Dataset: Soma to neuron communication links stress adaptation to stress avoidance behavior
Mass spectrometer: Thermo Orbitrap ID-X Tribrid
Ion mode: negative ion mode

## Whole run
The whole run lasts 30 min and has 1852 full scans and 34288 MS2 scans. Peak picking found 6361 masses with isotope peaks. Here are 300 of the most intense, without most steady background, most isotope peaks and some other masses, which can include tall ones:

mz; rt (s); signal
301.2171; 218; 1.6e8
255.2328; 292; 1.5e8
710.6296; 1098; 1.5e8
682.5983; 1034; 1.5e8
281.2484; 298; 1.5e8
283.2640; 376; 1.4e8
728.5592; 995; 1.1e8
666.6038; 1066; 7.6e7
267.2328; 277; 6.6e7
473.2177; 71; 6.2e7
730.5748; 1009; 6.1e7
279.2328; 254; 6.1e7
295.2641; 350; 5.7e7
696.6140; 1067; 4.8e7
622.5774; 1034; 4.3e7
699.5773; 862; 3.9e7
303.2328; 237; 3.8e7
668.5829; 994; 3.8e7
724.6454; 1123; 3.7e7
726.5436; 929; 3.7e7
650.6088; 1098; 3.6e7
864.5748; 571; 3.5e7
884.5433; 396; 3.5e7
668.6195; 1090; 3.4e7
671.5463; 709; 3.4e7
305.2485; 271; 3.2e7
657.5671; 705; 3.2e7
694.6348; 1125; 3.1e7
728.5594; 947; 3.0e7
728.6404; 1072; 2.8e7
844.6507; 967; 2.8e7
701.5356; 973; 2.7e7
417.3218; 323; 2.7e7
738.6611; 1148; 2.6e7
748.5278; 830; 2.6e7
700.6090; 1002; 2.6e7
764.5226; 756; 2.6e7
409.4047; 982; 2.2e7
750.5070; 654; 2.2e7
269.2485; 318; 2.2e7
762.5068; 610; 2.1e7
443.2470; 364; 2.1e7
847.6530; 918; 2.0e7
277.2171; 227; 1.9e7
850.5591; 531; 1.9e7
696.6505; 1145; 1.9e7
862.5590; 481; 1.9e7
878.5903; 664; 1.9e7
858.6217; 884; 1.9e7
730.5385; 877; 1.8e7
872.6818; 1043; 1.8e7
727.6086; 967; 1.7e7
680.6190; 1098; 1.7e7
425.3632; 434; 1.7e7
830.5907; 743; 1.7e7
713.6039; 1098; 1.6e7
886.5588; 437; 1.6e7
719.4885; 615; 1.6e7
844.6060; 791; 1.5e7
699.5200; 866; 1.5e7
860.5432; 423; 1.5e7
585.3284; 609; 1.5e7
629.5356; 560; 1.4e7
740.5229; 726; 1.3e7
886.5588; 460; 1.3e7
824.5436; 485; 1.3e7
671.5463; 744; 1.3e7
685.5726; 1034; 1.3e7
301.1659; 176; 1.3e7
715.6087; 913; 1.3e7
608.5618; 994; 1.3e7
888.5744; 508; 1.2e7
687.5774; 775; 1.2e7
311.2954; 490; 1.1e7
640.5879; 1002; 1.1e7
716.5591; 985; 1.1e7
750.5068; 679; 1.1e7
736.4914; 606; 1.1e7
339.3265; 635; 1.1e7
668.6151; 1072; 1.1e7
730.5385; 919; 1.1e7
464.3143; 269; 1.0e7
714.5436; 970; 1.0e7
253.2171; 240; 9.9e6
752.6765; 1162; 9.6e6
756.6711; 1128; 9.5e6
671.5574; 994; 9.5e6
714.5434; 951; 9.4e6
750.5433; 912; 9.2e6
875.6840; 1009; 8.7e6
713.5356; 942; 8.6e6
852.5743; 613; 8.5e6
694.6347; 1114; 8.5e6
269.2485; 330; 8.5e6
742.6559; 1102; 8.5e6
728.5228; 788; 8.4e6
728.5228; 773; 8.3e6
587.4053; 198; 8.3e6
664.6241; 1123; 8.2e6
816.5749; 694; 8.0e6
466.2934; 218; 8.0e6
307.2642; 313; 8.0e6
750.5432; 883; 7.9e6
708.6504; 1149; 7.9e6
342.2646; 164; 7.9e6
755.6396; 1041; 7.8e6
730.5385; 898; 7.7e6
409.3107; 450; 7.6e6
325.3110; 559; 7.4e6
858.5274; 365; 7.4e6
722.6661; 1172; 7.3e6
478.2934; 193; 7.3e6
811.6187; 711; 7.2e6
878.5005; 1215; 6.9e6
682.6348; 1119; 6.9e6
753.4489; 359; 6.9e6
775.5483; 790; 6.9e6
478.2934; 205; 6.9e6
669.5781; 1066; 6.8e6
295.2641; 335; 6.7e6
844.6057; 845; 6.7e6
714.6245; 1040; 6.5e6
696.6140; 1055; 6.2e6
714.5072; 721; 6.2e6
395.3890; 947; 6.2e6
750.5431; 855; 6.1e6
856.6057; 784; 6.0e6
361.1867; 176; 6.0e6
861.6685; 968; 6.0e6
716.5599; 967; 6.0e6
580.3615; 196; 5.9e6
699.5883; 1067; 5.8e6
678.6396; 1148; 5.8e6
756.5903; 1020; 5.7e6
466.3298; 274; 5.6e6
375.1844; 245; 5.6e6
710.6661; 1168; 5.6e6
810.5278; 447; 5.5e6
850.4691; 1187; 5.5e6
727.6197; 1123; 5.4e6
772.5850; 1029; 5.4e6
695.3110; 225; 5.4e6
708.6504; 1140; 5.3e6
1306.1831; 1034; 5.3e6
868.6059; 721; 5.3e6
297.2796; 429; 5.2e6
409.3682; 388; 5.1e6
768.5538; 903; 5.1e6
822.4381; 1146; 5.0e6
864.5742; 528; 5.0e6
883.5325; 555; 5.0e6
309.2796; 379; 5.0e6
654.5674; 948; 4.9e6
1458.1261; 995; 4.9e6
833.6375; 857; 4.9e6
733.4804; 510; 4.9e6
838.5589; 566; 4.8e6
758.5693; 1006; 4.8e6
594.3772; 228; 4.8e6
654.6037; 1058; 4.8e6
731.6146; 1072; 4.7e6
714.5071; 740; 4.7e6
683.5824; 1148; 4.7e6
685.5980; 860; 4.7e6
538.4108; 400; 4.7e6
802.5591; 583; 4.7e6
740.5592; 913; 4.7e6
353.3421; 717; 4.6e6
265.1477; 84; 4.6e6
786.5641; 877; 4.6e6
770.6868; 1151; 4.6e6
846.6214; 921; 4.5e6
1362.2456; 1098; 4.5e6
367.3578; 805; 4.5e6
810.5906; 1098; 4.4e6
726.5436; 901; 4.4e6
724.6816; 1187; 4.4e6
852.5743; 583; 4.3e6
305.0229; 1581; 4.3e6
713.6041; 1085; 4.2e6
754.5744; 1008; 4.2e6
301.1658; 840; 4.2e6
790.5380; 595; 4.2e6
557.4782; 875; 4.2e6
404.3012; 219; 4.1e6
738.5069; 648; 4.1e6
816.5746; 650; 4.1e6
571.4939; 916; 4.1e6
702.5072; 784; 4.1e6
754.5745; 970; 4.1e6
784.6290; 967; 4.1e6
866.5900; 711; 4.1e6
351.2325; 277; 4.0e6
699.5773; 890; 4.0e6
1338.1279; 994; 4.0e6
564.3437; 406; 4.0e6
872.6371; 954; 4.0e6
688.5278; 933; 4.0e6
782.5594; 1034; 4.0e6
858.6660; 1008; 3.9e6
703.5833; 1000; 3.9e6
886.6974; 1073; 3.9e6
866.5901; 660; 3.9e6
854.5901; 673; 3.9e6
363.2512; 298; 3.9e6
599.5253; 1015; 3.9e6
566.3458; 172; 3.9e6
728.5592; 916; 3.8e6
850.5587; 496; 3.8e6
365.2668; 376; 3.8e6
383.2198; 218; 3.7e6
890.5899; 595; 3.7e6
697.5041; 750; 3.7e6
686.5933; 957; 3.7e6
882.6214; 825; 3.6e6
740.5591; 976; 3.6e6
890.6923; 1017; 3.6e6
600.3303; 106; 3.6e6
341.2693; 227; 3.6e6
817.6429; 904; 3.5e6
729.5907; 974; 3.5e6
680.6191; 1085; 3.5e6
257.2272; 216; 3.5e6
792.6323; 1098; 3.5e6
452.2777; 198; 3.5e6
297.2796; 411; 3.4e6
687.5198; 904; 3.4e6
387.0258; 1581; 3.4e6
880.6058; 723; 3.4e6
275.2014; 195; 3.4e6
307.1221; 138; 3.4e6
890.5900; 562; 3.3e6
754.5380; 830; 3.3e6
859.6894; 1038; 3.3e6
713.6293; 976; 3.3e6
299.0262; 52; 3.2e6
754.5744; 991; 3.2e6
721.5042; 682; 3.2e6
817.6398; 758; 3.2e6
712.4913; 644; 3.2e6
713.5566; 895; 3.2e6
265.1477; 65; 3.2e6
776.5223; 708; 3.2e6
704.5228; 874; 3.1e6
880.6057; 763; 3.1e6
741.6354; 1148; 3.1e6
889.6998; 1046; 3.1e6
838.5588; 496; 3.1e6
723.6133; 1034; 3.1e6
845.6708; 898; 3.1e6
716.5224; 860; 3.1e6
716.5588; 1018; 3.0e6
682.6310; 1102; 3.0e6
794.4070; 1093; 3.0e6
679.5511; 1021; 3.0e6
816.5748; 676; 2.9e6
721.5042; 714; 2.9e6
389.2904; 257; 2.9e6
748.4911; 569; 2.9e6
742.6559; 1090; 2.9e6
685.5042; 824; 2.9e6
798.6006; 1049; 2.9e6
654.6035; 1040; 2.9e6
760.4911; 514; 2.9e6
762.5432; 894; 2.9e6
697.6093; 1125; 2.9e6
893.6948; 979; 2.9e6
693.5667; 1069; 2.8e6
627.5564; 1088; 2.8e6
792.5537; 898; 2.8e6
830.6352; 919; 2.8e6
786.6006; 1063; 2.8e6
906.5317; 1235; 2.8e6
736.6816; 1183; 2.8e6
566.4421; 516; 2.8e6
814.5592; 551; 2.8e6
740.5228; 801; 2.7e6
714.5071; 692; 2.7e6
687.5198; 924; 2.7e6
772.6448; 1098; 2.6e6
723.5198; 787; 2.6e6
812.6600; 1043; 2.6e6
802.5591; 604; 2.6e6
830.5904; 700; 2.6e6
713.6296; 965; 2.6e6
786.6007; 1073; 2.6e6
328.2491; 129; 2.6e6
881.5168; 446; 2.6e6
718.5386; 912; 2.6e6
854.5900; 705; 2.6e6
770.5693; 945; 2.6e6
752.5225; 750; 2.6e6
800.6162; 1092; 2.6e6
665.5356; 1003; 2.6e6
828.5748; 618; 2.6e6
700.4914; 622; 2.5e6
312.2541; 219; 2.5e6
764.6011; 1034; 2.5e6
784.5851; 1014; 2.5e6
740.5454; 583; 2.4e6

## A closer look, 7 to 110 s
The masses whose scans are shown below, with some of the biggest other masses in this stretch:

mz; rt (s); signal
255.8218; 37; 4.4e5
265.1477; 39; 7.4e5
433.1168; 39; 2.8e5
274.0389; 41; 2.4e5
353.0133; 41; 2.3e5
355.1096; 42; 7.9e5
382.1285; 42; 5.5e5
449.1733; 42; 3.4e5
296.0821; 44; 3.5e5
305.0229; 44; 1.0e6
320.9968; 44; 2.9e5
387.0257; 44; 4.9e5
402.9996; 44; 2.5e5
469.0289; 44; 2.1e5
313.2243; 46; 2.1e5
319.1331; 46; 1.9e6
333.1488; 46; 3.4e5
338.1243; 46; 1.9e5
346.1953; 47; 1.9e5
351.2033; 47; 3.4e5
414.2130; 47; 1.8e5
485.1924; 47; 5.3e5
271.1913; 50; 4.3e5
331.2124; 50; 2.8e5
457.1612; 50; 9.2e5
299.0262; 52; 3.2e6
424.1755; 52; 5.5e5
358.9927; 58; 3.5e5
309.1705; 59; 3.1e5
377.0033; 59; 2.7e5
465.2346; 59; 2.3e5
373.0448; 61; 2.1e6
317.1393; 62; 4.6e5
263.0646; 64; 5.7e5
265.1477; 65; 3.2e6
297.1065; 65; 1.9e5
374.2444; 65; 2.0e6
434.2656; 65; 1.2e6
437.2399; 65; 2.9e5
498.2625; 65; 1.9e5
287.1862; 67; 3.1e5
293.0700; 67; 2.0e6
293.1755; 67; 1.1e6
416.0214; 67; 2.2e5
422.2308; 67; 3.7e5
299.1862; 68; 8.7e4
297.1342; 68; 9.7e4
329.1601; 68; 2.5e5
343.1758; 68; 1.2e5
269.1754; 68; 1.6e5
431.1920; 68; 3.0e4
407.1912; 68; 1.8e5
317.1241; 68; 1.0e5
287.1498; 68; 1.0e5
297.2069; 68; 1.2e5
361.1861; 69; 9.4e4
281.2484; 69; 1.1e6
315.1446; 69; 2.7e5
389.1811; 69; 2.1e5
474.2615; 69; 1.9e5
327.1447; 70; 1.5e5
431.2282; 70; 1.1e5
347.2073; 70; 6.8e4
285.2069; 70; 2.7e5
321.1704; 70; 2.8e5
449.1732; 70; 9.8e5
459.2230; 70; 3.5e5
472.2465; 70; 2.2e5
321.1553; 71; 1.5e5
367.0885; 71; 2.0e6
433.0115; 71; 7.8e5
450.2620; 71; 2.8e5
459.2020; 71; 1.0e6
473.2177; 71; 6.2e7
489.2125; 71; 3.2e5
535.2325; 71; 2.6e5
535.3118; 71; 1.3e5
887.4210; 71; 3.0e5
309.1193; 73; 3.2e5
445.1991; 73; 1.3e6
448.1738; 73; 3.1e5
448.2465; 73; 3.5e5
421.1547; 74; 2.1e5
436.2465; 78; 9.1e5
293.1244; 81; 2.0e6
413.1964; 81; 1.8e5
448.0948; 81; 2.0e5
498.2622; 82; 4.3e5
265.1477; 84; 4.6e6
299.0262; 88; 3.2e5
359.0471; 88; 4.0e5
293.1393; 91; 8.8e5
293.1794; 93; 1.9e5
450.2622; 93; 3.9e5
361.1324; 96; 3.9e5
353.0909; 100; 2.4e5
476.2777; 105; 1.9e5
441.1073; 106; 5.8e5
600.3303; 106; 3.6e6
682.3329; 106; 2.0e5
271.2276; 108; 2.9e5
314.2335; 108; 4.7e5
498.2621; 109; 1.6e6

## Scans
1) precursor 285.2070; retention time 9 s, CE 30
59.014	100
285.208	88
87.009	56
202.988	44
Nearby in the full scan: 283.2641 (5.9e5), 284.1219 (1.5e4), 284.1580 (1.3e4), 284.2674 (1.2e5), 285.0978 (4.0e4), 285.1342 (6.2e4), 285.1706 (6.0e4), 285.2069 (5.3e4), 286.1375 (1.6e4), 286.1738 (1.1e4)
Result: The ion is C16H29O4-. Confidence 0.95.
Fragment ions: 59.014 C2H3O2-; 87.009 C3H3O3- loss of C13H26O; 285.208 precursor

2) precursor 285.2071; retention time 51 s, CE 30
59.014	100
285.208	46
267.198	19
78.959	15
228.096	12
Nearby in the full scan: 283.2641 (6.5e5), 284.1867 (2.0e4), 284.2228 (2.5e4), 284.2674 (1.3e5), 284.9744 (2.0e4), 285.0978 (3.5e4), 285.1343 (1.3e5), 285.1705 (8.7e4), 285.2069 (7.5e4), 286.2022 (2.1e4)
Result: The ion is C16H29O4-. Confidence 0.95.
Fragment ions: 59.014 C2H3O2-; 285.208 precursor

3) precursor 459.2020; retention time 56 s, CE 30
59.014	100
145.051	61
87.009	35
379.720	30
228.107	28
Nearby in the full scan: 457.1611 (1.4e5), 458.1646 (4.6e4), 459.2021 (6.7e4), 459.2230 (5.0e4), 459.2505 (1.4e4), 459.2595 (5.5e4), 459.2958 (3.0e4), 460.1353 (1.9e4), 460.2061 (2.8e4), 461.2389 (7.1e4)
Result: Ion formula probably C25H31O8-. Confidence 0.89. The spectrum may be mixed.
Fragment ions: 59.014 C2H3O2-; 87.009 C3H3O3-; 145.051 C6H9O4-

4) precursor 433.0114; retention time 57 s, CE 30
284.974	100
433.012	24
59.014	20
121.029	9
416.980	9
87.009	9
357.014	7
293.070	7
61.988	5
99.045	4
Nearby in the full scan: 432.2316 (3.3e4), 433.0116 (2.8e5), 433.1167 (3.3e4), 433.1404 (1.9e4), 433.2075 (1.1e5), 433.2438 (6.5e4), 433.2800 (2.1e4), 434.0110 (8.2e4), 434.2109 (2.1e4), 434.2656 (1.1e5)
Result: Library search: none. Formula: undetermined. The spectrum may be mixed.

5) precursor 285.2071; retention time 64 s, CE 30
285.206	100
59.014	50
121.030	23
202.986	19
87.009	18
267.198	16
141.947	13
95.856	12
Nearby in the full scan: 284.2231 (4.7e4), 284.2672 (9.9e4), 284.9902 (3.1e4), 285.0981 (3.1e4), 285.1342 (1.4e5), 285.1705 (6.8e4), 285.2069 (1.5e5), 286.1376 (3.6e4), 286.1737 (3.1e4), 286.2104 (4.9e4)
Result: The ion is C16H29O4-. Confidence 1.00.
Fragment ions: 59.014 C2H3O2-; 87.009 C3H3O3- loss of C13H26O; 121.030 C7H5O2-; 285.206 precursor

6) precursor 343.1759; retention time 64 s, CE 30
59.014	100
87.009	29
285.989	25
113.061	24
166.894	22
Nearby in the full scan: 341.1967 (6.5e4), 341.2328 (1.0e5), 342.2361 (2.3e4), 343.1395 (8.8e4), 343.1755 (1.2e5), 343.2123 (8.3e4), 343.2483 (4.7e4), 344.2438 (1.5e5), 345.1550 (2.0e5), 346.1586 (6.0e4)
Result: The ion is C17H27O7-. Confidence 0.94.
Fragment ions: 59.014 C2H3O2-; 87.009 C3H3O3-; 113.061 C6H9O2-

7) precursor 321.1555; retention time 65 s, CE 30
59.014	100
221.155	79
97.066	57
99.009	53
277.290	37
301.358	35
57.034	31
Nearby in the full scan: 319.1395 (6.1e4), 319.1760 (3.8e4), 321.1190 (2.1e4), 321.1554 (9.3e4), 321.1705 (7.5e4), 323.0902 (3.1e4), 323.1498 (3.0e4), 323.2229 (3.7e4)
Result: Ion formula probably C14H25O8-. A better scan would help confirm this. Confidence 0.86. The spectrum may be mixed.
Fragment ions: 57.034 C3H5O-; 59.014 C2H3O2-; 97.066 C6H9O-; 99.009 C4H3O3-

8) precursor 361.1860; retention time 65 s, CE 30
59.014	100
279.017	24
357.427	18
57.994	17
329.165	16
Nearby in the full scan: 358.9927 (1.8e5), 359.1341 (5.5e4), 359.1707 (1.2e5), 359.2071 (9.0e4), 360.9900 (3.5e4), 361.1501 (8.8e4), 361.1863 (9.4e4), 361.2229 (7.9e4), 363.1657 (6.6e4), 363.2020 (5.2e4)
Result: Ion formula probably C17H29O8-. Confidence 0.89. The spectrum may be mixed.
Fragment ions: 59.014 C2H3O2-

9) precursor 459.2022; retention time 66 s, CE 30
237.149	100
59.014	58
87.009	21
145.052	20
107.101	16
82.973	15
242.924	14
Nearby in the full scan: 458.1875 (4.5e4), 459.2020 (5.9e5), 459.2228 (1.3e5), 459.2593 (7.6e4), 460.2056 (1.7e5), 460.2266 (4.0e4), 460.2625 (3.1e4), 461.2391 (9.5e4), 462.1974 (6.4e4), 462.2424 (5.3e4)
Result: Ion formula probably C25H31O8-. A better scan would help confirm this. Confidence 0.88.
Fragment ions: 59.014 C2H3O2-; 87.009 C3H3O3-; 237.149 C14H21O3-

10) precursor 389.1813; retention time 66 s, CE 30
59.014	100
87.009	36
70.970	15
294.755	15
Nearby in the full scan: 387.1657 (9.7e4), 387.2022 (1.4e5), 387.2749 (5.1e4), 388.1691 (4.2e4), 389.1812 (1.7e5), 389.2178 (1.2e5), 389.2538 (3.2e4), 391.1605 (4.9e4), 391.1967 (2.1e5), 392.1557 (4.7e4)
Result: Ion formula probably C18H29O9-. Confidence 0.90.
Fragment ions: 59.014 C2H3O2-; 87.009 C3H3O3-

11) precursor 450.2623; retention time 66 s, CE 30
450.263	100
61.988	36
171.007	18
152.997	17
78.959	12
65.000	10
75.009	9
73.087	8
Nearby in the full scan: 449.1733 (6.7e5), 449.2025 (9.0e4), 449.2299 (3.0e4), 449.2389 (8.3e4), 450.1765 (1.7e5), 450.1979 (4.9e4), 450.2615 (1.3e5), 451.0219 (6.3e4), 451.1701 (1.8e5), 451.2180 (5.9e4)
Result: Ion formula probably C21H41NO7P-. Confidence 0.76. Class: Glycerophospholipids. The spectrum may be mixed.
Fragment ions: 75.009 C2H3O3-; 78.959 O3P-; 152.997 C3H6O5P-; 171.007 C3H8O6P-; 450.263 precursor

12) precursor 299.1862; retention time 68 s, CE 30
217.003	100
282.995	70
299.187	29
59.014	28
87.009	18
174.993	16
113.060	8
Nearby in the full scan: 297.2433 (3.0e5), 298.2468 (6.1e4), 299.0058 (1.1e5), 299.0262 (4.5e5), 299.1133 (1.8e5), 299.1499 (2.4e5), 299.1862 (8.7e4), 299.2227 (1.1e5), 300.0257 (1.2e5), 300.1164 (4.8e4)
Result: The ion is C16H27O5-. This ion alone may not settle the call. The spectrum may be mixed.

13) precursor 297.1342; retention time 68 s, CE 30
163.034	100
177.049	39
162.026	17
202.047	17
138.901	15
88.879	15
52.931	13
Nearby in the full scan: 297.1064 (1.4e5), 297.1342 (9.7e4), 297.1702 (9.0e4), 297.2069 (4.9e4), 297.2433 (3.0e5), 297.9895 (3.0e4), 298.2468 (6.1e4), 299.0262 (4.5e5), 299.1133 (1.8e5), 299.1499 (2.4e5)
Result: Ion formula probably C15H21O6-. A better scan would help confirm this. The spectrum may be mixed.

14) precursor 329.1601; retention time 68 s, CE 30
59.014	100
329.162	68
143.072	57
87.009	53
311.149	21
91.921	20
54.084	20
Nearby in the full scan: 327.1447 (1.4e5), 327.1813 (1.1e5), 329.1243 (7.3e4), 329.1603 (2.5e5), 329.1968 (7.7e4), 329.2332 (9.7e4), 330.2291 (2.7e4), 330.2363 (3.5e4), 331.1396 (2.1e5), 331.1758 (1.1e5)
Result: Ion formula probably C16H25O7-. A better scan would help confirm this. Confidence 0.88.
Fragment ions: 59.014 C2H3O2-; 87.009 C3H3O3-; 143.072 C7H11O3- loss of C9H14O4; 329.162 precursor

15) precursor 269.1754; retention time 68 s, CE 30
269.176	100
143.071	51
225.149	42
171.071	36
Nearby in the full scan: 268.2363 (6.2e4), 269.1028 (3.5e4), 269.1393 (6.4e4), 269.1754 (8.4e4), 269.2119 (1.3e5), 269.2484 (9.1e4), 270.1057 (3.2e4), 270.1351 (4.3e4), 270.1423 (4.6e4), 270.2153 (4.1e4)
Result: Likely formula C15H26O4 ([M-H]-, ion C15H25O4-). Confidence 0.70. The spectrum may be mixed.
Fragment ions: 143.071 C7H11O3- loss of C8H14O; 225.149 C13H21O3- loss of C2H4O; 269.176 precursor

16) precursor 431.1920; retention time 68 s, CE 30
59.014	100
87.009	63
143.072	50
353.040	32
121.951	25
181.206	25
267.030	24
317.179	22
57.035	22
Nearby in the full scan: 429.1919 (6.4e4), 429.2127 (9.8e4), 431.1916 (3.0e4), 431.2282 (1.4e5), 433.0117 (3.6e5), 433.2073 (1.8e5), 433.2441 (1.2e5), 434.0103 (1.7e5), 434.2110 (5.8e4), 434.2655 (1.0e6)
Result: The ion is C20H31O10-. Confidence 0.95.
Fragment ions: 57.035 C3H5O-; 59.014 C2H3O2-; 87.009 C3H3O3-; 143.072 C7H11O3-

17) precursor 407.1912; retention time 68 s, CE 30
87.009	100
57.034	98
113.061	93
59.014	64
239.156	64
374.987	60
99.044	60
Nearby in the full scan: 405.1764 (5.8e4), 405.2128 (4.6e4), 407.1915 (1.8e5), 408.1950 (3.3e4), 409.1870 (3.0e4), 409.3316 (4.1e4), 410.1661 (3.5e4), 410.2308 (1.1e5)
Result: Ion formula probably C18H31O10-. Confidence 0.80.
Fragment ions: 57.034 C3H5O-; 59.014 C2H3O2-; 87.009 C3H3O3-; 99.044 C5H7O2-; 113.061 C6H9O2-

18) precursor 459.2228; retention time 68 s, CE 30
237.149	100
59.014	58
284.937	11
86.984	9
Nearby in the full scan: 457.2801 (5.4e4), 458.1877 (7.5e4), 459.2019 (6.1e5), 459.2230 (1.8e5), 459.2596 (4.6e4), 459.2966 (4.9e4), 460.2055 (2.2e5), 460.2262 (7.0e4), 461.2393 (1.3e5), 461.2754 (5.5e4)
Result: Ion formula probably C22H35O10-. Confidence 0.88. The spectrum may be mixed.
Fragment ions: 59.014 C2H3O2-; 237.149 C14H21O3-

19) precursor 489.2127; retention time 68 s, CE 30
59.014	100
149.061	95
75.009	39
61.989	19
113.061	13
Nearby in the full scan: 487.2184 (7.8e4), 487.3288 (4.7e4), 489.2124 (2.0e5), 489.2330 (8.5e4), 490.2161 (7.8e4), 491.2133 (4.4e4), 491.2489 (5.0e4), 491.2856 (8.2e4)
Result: Ion formula probably C26H33O9-. A better scan would help confirm this. Confidence 0.83.
Fragment ions: 59.014 C2H3O2-; 75.009 C2H3O3-; 113.061 C6H9O2-; 149.061 C9H9O2-

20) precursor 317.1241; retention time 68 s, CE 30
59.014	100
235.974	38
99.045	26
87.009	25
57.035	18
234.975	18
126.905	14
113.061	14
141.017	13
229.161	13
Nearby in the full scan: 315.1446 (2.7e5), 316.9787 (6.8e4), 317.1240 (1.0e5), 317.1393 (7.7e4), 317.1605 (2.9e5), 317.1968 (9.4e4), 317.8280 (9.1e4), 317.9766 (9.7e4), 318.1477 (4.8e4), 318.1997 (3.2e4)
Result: The ion is C14H21O8-. This ion alone may not settle the call. Confidence 0.95.
Fragment ions: 57.035 C3H5O-; 59.014 C2H3O2-; 87.009 C3H3O3-; 99.045 C5H7O2-; 113.061 C6H9O2-

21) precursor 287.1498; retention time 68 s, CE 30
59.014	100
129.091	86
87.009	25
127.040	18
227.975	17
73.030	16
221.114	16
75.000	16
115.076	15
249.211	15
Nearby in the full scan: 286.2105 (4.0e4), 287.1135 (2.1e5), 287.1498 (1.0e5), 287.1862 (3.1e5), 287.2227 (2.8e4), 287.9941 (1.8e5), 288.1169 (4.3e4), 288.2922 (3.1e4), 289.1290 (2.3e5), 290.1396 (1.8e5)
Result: The ion is C14H23O6-. Confidence 0.98.
Fragment ions: 59.014 C2H3O2-; 73.030 C3H5O2-; 87.009 C3H3O3-; 115.076 C6H11O2- loss of C8H12O4; 127.040 C6H7O3- loss of C8H16O3; 129.091 C7H13O2- loss of C7H10O4

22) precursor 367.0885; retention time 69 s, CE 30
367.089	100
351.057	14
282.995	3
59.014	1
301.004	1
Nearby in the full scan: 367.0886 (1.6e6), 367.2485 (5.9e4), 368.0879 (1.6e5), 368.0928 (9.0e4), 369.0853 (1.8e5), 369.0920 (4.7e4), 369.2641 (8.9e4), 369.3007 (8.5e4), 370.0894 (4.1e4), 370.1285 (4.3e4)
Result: Likely metal adduct ion. Confidence 0.60.

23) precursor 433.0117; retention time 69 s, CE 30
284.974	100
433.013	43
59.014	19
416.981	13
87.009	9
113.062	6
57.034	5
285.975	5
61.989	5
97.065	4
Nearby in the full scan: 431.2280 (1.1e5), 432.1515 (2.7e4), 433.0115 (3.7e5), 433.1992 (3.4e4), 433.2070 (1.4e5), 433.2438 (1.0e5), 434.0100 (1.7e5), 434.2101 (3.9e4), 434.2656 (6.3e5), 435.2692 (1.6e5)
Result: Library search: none. Ranked ion formulas (unconfirmed): C12H9N4O14- 0.55. Top candidate: [M-H]- of C12H10N4O14. Under C12H9N4O14-: assigned product ions: 87.009 C3H3O3-, 59.014 C2H3O2-.

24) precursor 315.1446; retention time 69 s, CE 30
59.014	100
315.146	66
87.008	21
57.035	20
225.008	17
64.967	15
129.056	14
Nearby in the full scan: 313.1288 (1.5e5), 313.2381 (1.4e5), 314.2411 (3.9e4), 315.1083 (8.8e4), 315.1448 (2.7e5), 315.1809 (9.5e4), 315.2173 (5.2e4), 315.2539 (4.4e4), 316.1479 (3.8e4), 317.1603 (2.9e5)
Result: Ion formula probably C15H23O7-. A better scan would help confirm this. Confidence 0.82. The spectrum may be mixed.
Fragment ions: 57.035 C3H5O-; 59.014 C2H3O2-; 87.008 C3H3O3-; 129.056 C6H9O3- loss of C9H14O4; 315.146 precursor

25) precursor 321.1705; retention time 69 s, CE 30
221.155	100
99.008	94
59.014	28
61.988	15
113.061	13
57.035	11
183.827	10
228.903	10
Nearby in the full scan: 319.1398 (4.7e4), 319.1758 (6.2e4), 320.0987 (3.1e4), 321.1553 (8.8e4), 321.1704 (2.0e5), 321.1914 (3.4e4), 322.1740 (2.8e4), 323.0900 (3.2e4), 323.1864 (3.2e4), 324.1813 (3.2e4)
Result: The ion is C18H25O5-. Confidence 0.92.
Fragment ions: 57.035 C3H5O-; 59.014 C2H3O2-; 99.008 C4H3O3-; 113.061 C6H9O2-; 221.155 C14H21O2- loss of C4H4O3

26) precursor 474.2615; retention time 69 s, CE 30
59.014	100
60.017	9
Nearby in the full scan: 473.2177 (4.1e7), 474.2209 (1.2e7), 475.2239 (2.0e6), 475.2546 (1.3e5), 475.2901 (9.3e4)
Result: Ion formula probably C23H41NO7P-. This ion alone may not settle the call. Confidence 0.57. The spectrum may be mixed.
Fragment ions: 59.014 C2H3O2-

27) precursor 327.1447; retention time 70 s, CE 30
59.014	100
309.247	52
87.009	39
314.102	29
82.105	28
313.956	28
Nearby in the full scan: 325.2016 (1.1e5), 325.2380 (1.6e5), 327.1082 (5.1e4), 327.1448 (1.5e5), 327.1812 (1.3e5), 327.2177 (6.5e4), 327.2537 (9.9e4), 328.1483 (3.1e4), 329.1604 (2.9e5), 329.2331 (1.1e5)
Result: Ion formula probably C16H23O7-. A better scan would help confirm this. Confidence 0.71. The spectrum may be mixed.
Fragment ions: 59.014 C2H3O2-; 87.009 C3H3O3-

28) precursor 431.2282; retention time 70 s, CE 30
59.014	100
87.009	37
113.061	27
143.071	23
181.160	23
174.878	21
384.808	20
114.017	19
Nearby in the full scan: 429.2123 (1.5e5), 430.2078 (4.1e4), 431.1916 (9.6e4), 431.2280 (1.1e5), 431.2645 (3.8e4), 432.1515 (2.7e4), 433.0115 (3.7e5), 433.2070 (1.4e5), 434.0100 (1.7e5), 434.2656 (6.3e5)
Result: The ion is C21H35O9-. Confidence 0.95.
Fragment ions: 59.014 C2H3O2-; 87.009 C3H3O3-; 113.061 C6H9O2-; 143.071 C7H11O3-; 181.160 C12H21O-

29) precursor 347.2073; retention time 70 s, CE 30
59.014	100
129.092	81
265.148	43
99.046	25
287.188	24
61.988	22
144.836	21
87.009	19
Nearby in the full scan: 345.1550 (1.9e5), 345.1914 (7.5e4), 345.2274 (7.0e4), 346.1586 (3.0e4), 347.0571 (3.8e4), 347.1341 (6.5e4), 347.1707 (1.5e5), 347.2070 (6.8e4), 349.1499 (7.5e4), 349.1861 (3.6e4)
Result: The ion is C17H31O7-. Confidence 0.99.
Fragment ions: 59.014 C2H3O2-; 87.009 C3H3O3-; 99.046 C5H7O2-; 129.092 C7H13O2-

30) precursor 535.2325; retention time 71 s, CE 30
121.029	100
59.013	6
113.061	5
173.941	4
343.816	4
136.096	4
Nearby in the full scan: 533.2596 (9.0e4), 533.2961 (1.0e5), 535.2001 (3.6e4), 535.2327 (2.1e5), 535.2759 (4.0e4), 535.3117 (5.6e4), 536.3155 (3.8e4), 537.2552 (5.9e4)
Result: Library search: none. Formula: undetermined.

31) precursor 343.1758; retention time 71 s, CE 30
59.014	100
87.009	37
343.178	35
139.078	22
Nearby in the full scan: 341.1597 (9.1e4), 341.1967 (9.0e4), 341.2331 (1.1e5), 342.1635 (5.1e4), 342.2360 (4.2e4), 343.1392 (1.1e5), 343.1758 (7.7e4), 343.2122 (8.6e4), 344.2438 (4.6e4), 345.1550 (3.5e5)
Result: The ion is C17H27O7-. Confidence 0.99.
Fragment ions: 59.014 C2H3O2-; 87.009 C3H3O3-; 343.178 precursor

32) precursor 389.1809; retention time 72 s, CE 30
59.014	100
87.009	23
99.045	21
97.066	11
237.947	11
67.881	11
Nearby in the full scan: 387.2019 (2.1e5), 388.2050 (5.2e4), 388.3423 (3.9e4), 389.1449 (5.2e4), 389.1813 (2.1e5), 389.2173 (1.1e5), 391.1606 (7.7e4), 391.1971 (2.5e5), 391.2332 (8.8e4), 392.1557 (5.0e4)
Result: The ion is C18H29O9-. Confidence 0.98.
Fragment ions: 59.014 C2H3O2-; 87.009 C3H3O3-; 97.066 C6H9O-; 99.045 C5H7O2-

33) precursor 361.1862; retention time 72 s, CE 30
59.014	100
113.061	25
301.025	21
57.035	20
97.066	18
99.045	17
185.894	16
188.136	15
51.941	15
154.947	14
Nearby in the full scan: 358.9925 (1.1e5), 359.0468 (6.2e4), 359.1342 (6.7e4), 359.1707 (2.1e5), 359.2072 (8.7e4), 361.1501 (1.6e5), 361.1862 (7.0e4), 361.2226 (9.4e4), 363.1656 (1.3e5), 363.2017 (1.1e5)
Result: The ion is C17H29O8-. Confidence 1.00.
Fragment ions: 57.035 C3H5O-; 59.014 C2H3O2-; 97.066 C6H9O-; 99.045 C5H7O2-; 113.061 C6H9O2-

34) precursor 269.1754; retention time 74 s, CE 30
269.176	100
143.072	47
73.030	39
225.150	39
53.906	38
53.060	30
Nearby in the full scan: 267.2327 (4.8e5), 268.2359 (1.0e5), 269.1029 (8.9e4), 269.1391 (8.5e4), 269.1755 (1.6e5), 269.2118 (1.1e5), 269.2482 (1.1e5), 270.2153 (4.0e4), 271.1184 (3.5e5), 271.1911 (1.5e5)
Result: The ion is C15H25O4-. Confidence 0.98.
Ranked candidates for C15H26O4 [M-H]-: 9% 3,12-dihydroxy-2,6,10-trimethyldodeca-6,10-dienoic acid, CC(=CCO)CCC=C(C)CCC(O)C(C)C(=O)O; 5% CC1CCC=C2C(O)C(O)C(C(C)(O)CO)CC21C; 86% none of these
Fragment ions: 73.030 C3H5O2- loss of C12H20O2; 143.072 C7H11O3- loss of C8H14O; 225.150 C13H21O3- loss of C2H4O; 269.176 precursor

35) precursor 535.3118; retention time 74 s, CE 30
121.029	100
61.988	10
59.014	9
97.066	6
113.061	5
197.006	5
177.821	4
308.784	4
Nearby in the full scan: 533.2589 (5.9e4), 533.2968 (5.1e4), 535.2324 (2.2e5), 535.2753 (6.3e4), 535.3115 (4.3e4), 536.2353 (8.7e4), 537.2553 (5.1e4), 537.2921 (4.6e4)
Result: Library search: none. Formula: undetermined. The spectrum may be mixed.

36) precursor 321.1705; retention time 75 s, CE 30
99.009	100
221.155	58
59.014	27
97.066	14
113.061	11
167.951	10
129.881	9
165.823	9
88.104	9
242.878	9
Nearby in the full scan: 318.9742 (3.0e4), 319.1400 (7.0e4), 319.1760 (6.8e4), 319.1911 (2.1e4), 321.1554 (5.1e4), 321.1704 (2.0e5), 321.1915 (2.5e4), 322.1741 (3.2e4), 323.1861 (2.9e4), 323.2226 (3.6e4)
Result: The ion is C18H25O5-. Confidence 0.92.
Fragment ions: 59.014 C2H3O2-; 97.066 C6H9O-; 99.009 C4H3O3-; 113.061 C6H9O2-; 221.155 C14H21O2- loss of C4H4O3

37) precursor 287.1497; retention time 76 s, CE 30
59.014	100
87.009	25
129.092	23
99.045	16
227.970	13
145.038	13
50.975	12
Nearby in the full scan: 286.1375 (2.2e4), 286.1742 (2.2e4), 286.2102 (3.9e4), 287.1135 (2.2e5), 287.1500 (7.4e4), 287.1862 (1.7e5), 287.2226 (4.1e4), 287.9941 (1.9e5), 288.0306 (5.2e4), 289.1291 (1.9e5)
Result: The ion is C14H23O6-. Confidence 0.98.
Fragment ions: 59.014 C2H3O2-; 87.009 C3H3O3-; 99.045 C5H7O2- loss of C9H16O4; 129.092 C7H13O2- loss of C7H10O4

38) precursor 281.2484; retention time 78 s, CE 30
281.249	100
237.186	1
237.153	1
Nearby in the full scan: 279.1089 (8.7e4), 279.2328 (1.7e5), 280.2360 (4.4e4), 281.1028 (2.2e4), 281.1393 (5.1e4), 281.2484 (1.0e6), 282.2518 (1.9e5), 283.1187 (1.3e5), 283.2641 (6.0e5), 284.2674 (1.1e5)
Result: The ion is C18H33O2-. Confidence 0.96.
Fragment ions: 237.186 C15H25O2- loss of C3H8; 281.249 precursor

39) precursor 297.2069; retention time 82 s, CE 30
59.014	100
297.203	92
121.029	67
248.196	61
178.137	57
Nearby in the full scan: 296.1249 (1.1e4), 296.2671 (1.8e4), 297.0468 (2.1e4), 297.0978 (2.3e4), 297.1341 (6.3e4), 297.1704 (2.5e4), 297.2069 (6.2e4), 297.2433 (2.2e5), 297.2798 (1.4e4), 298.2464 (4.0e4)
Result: The ion is C17H29O4-. Confidence 0.93.
Fragment ions: 59.014 C2H3O2-; 121.029 C7H5O2-; 178.137 C12H18O-•

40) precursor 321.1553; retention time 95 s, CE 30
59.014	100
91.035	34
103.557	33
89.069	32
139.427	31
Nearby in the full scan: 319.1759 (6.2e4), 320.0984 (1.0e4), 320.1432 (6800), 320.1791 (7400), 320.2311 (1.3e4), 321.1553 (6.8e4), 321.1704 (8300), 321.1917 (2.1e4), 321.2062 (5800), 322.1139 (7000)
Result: Ion formula probably C14H25O8-. Much of the strong signal is not assigned to this ion.

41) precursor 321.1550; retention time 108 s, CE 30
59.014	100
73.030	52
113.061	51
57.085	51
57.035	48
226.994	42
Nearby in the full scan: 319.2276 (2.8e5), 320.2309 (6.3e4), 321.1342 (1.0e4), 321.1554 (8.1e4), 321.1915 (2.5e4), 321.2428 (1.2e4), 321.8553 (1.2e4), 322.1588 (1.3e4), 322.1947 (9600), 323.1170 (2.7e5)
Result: The ion is C14H25O8-. Confidence 0.97.
Fragment ions: 57.035 C3H5O-; 59.014 C2H3O2-; 73.030 C3H5O2-; 113.061 C6H9O2-

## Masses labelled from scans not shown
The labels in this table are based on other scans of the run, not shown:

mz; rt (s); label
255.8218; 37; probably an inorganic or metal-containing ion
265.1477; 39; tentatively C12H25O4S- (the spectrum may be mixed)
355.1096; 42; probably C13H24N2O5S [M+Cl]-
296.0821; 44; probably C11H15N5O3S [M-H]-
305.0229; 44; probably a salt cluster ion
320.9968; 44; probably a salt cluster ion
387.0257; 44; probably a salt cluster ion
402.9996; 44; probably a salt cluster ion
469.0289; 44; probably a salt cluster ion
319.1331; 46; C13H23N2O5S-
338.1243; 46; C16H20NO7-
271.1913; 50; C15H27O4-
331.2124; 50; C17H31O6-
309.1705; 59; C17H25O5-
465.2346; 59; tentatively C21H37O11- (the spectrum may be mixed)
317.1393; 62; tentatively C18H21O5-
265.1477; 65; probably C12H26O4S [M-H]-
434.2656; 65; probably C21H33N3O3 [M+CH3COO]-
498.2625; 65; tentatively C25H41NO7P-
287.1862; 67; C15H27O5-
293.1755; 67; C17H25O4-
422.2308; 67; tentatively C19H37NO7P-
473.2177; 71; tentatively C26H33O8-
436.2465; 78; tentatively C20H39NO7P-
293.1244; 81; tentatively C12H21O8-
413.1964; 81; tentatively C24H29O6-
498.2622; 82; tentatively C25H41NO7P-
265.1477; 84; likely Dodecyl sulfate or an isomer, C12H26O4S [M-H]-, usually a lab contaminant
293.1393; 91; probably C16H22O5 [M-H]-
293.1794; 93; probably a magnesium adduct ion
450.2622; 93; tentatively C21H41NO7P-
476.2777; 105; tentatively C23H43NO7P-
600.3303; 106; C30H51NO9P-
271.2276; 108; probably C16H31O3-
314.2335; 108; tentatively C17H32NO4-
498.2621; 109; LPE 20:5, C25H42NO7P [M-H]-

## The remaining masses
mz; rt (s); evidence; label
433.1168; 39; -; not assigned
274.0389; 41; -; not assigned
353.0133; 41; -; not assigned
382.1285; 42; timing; probably [M+NO3]- of the molecule that gives 355.1096 (C13H24N2O5S)
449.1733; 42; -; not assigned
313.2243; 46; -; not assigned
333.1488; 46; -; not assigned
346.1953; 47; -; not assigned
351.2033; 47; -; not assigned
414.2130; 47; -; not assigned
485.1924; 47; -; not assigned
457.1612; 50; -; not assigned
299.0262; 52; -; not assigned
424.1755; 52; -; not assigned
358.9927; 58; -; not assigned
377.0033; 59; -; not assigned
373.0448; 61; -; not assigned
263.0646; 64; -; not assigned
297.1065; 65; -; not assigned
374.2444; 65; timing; probably [M-H]- of the molecule that gives 434.2656 (C21H33N3O3)
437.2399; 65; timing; probably [M+NO3]- of the molecule that gives 434.2656 (C21H33N3O3)
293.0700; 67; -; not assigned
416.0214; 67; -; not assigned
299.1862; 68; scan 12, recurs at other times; probably C16H27O5- (the spectrum may be mixed) (perhaps background, or a peak's tail)
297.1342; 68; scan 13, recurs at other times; tentatively C15H21O6- (the spectrum may be mixed) (perhaps background, or a peak's tail)
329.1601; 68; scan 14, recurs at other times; tentatively C16H25O7- (perhaps background, or a peak's tail)
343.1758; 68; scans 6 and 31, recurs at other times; C17H27O7- (perhaps background, or a peak's tail)
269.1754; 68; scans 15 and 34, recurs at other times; probably C15H26O4 [M-H]- (the spectrum may be mixed) (perhaps background, or a peak's tail)
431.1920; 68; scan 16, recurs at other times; C20H31O10- (perhaps background, or a peak's tail)
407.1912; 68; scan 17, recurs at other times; tentatively C18H31O10- (perhaps background, or a peak's tail)
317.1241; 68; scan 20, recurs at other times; probably C14H21O8- (perhaps background, or a peak's tail)
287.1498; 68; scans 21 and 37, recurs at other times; C14H23O6- (perhaps background, or a peak's tail)
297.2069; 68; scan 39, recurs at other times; C17H29O4- (perhaps background, or a peak's tail)
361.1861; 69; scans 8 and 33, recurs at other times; tentatively C17H29O8- (the spectrum may be mixed) (perhaps background, or a peak's tail)
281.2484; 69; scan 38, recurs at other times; C18H33O2- (perhaps background, or a peak's tail)
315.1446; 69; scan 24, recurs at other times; tentatively C15H23O7- (the spectrum may be mixed) (perhaps background, or a peak's tail)
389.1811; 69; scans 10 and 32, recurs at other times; tentatively C18H29O9- (perhaps background, or a peak's tail)
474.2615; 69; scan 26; tentatively C23H41NO7P- (the spectrum may be mixed)
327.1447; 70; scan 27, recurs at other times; tentatively C16H23O7- (the spectrum may be mixed) (perhaps background, or a peak's tail)
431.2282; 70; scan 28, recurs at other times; C21H35O9- (perhaps background, or a peak's tail)
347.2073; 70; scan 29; C17H31O7-
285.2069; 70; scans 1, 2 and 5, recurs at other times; C16H29O4- (perhaps background, or a peak's tail)
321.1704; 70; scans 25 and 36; C18H25O5-
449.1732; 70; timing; probably [M+Cl]- of the molecule that gives 473.2177 (tentatively C24H30O6)
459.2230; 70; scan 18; tentatively C22H35O10- (the spectrum may be mixed)
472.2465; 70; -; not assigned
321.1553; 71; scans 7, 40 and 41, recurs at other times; tentatively C14H25O8- (the spectrum may be mixed) (perhaps background, or a peak's tail)
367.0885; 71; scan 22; probably a metal adduct ion
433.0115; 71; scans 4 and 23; not assigned
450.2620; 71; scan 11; tentatively C21H41NO7P- (the spectrum may be mixed)
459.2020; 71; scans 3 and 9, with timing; probably [M+HCOO]- of the molecule that gives 473.2177 (tentatively C24H30O6)
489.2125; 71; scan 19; tentatively C26H33O9-
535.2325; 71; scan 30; not assigned
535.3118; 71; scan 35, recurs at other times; not assigned (perhaps background, or a peak's tail)
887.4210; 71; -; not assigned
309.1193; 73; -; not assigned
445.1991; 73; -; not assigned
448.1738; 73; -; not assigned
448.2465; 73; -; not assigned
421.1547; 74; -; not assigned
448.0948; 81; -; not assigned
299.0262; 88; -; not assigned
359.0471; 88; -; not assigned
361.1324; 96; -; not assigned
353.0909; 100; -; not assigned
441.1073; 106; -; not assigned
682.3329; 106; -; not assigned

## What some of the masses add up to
- At 42 s, 2 masses probably come from one molecule, C13H24N2O5S: 355.1096 [M+Cl]- and 382.1285 [M+NO3]-.
- At 65 s, 3 masses probably come from one molecule, C21H33N3O3: 434.2656 [M+CH3COO]-, 374.2444 [M-H]- and 437.2399 [M+NO3]-.
- At 71 s, 3 masses probably come from one molecule, C24H30O6: 473.2177 [M+CH3COO]-, 459.2020 [M+HCOO]- and 449.1732 [M+Cl]-.